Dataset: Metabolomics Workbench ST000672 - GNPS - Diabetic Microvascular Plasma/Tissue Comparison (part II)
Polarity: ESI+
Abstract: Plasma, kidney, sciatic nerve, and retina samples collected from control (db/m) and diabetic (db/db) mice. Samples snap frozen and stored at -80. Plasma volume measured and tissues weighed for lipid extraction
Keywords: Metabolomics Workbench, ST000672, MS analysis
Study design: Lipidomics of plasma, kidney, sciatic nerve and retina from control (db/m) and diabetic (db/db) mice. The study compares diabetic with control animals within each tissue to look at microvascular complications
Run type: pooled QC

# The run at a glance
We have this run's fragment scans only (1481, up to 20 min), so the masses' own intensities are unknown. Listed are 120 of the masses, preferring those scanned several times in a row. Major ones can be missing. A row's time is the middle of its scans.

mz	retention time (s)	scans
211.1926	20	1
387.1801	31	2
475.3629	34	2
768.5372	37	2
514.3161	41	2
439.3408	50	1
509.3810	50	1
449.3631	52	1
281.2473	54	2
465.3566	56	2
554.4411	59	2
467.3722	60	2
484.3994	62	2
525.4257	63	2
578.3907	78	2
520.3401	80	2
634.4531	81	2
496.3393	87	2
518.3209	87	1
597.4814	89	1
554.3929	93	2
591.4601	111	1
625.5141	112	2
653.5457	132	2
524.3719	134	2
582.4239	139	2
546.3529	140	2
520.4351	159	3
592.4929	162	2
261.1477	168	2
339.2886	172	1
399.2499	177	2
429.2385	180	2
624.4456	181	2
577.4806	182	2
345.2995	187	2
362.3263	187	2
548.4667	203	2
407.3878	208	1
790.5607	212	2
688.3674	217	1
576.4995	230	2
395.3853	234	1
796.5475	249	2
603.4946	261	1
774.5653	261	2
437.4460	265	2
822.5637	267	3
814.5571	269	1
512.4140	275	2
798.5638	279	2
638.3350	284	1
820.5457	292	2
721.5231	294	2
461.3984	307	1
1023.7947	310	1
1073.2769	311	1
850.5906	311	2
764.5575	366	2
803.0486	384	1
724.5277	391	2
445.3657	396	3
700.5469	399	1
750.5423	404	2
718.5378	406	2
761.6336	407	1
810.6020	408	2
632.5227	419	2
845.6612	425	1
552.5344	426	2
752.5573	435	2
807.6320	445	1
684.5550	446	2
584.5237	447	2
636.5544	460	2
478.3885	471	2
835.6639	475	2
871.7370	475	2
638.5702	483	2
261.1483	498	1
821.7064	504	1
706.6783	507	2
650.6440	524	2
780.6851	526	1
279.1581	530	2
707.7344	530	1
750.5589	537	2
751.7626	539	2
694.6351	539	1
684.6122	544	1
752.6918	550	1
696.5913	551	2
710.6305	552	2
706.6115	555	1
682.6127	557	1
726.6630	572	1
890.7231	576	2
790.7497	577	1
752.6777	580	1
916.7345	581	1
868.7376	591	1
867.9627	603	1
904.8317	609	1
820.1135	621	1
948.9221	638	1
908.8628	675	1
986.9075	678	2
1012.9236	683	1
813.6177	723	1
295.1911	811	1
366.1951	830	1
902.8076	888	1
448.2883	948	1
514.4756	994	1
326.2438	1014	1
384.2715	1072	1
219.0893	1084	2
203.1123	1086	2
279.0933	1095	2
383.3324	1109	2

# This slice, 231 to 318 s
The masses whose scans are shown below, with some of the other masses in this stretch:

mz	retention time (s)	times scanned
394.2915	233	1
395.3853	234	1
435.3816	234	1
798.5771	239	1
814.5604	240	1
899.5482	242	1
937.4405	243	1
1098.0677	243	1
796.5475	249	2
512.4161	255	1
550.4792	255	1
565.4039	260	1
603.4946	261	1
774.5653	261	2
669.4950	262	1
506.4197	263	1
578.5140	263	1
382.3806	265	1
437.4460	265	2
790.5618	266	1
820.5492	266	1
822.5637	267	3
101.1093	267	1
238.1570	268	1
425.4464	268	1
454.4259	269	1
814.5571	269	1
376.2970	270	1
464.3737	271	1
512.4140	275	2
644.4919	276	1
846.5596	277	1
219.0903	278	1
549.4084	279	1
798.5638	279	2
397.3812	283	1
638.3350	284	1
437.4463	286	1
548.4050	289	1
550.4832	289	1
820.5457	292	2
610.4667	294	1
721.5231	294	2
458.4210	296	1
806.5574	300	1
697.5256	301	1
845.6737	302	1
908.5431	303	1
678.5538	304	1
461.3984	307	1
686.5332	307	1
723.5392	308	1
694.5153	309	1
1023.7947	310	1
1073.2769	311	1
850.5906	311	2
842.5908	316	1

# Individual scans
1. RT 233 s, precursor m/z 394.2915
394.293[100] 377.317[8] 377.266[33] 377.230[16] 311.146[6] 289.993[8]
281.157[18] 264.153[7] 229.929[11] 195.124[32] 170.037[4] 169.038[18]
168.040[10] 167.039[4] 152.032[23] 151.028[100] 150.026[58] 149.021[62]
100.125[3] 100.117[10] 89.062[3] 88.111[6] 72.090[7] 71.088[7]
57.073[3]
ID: Mass differences fit NH3 to 377.266. Low-mass fragments fit 168.040 C6H6N3O3+, 88.111 C5H14N+. Formula: undetermined. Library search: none.

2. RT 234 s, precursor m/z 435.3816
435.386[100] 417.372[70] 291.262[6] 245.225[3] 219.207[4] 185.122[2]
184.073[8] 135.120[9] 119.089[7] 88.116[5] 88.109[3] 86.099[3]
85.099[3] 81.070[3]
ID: Mass differences fit H2O to 417.372. Ranked ion formulas (unconfirmed): C28H51O3+ 0.89. If right, neutral C28H50O3, [M+H]+. Under C28H51O3+: fragment formulas: 417.372 C28H49O2+, 81.070 C6H9+. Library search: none.

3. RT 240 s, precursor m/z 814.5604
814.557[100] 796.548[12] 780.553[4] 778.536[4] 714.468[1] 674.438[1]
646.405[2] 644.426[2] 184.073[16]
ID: Best ion formula, uncertain: C44H81NO10P+. (p = 0.83). Likely class: Glycerophospholipids.
Peak assignments: 814.557 C44H81NO10P+ (precursor); 796.548 C44H79NO9P+ (loss of H2O); 778.536 C44H77NO8P+ (loss of 2 H2O); 714.468 C38H69NO9P+; 674.438 C35H65NO9P+; 646.405 C33H61NO9P+; 644.426 C34H63NO8P+; 184.073 C5H15NO4P+

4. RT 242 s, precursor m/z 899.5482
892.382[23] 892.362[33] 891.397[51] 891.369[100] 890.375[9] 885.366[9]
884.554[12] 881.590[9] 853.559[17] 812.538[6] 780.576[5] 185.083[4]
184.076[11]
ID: Best ion formula, uncertain: C50H80N2O10P+. This ion alone may not settle the call. Some main peaks are unassigned, so the spectrum may be mixed.

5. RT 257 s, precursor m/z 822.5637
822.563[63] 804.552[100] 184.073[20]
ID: Likely the lipid PC 38:6;O (C46H80NO9P, [M+H]+). (p = 0.83).
Peak assignments: 822.563 C46H81NO9P+ (precursor); 804.552 C46H79NO8P+ (loss of H2O); 184.073 C5H15NO4P+

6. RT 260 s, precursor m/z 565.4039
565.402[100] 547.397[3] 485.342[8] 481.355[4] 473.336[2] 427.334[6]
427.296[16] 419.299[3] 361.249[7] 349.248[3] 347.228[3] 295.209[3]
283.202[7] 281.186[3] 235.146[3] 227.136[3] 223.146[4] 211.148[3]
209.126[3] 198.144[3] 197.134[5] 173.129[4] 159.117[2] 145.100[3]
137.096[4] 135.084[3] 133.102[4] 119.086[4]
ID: Mass differences fit H2O to 547.397. Low-mass fragments fit 159.117 C12H15+, 133.102 C10H13+, 119.086 C9H11+. Formula: undetermined. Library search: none.

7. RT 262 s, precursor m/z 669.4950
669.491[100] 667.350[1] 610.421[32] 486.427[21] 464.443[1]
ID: Tentatively the lipid SM 30:1;O2 (C35H71N2O6P, [M+Na]+). (p = 0.53).
Peak assignments: 669.491 C35H71N2NaO6P+ (precursor); 610.421 C32H62NNaO6P+ (loss of C3H9N); 486.427 C30H57NNaO2+

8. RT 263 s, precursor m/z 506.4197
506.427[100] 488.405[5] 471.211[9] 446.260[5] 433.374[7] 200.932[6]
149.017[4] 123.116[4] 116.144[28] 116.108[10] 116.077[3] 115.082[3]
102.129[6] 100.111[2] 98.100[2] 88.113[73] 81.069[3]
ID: Ranked ion formulas (unconfirmed): C31H56NO4+ 0.62. Under C31H56NO4+: fragment formulas: 116.144 C7H18N+, 116.108 C6H14NO+, 102.129 C6H16N+, 88.113 C5H14N+. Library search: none.

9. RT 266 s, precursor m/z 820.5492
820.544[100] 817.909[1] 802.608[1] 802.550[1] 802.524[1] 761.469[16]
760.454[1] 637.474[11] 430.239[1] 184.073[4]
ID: Best ion formula, uncertain: C46H79NO9P+. This ion alone may not settle the call.

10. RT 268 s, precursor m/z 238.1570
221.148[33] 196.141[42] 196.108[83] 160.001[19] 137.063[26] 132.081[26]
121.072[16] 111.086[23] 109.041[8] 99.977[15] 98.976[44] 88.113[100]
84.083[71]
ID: Low-mass fragments fit 132.081 C9H10N+, 88.113 C5H14N+. Formula: undetermined. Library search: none.

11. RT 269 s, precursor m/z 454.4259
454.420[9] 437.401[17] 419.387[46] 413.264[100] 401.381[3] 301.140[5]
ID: Ion C28H56NO3+, likely [M+NH4]+ of C28H52O3; structure open. Some main peaks are unassigned, so the spectrum may be mixed.

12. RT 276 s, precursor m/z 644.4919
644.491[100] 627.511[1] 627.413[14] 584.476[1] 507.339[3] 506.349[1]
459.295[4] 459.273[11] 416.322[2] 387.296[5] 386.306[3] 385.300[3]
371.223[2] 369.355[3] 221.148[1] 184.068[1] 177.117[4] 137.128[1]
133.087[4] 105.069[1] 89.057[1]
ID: Low-mass fragments fit 133.087 C6H13O3+, 105.069 C8H9+. Formula: undetermined. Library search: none.

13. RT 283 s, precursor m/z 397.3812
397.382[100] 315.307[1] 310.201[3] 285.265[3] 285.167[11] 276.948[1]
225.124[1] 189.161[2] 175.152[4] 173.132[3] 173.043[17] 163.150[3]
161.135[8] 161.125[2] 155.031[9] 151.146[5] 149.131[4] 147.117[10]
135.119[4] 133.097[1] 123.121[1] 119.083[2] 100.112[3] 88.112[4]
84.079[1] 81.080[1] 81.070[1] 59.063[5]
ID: Low-mass fragments fit 173.132 C13H17+, 147.117 C11H15+, 133.097 C5H13N2O2+, 100.112 C6H14N+, 88.112 C5H14N+. Formula: undetermined. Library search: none.

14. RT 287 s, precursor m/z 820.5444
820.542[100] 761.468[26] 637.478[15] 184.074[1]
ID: Best ion formula, uncertain: C44H80NNaO9P+. This ion alone may not settle the call.

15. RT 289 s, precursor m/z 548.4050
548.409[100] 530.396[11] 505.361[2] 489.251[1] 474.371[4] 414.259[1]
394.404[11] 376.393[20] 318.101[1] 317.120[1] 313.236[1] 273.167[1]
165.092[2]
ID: Mass differences fit H2O to 530.396. Formula: undetermined. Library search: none. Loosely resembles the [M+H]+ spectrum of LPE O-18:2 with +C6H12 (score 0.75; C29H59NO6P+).

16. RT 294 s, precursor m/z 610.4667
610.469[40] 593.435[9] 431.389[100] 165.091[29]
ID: [M+NH4]+ of C35H60O7; a weak lead is Cc1c(C)c2c(c(C)c1OC1OC(CO)C(O)C(O)C1O)CCC(C)(CCCC(C)CCCC(C)CCCC(C)C)O2 or something close to it. (p = 0.68). Likely class: Prenol lipids.
Peak assignments: 610.469 C35H64NO7+ (precursor); 431.389 C29H51O2+; 165.091 C10H13O2+

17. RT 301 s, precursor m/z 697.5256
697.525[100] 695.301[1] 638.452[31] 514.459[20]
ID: [M+Na]+ of SM 32:1;O2, C37H75N2O6P. (p = 0.96).
Peak assignments: 697.525 C37H75N2NaO6P+ (precursor); 638.452 C34H66NNaO6P+ (loss of C3H9N); 514.459 C32H61NNaO2+

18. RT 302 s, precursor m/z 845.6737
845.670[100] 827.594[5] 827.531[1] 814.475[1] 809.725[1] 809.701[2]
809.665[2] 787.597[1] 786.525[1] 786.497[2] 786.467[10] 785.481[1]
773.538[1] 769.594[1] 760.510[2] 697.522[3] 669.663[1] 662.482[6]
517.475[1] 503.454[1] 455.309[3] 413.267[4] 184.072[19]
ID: Best ion formula, uncertain: C47H94N2O8P+.

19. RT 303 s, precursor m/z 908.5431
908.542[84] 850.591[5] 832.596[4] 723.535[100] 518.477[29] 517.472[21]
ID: Lipid: PS 46:12 (C52H78NO10P, [M+H]+).
Peak assignments: 908.542 C52H79NO10P+ (precursor); 518.477 C30H64NO5+

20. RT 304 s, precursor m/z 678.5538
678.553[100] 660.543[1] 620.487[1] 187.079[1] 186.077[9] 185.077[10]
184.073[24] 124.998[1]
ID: Ranked ion formulas (unconfirmed): C36H77N3O6P+ 0.52. If right, neutral C36H76N3O6P, [M+H]+. Under C36H77N3O6P+: fragment formulas: 660.543 C36H75N3O5P+, 184.073 C5H15NO4P+. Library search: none.

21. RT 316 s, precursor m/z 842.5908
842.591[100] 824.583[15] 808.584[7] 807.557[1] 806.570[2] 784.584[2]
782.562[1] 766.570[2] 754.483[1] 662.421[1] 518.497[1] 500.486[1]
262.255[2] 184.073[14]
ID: Mass differences fit H2O to 824.583, 2 H2O to 806.570. Formula: undetermined. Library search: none.

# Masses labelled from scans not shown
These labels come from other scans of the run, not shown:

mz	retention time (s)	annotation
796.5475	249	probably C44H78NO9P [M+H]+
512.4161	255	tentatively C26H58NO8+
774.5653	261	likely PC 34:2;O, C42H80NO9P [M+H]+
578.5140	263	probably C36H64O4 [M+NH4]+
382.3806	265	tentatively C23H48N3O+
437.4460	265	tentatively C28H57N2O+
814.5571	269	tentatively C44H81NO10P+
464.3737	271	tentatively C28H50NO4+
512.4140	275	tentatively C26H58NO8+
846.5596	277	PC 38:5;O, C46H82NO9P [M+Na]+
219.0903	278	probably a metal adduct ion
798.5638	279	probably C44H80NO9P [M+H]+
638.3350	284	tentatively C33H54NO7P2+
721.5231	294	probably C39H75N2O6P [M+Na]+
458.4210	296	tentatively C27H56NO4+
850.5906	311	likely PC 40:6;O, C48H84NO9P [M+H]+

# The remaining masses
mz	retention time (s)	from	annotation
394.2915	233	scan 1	unknown
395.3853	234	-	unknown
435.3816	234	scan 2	unknown
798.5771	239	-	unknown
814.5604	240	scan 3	tentatively C44H81NO10P+
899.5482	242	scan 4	tentatively C50H80N2O10P+ (the spectrum may be mixed)
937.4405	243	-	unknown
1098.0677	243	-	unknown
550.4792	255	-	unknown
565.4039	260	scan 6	unknown
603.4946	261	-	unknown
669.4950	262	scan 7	tentatively SM 30:1;O2, C35H71N2O6P [M+Na]+
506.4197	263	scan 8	unknown
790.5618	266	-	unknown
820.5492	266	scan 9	tentatively C46H79NO9P+
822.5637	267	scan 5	likely PC 38:6;O, C46H80NO9P [M+H]+
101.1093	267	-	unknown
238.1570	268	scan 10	unknown
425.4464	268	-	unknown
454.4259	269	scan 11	probably C28H52O3 [M+NH4]+ (the spectrum may be mixed)
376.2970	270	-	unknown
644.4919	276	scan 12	unknown
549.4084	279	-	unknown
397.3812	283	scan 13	unknown
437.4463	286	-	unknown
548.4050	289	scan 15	unknown
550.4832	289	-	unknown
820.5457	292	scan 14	tentatively C44H80NNaO9P+
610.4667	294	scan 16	tentatively Cc1c(C)c2c(c(C)c1OC1OC(CO)C(O)C(O)C1O)CCC(C)(CCCC(C)CCCC(C)CCCC(C)C)O2 or an isomer, C35H60O7 [M+NH4]+
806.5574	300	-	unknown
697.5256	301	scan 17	SM 32:1;O2, C37H75N2O6P [M+Na]+
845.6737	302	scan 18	tentatively C47H94N2O8P+
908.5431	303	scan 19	PS 46:12, C52H78NO10P [M+H]+
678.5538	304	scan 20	unknown
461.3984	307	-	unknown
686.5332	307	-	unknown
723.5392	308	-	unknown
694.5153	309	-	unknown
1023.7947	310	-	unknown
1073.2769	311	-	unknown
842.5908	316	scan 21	unknown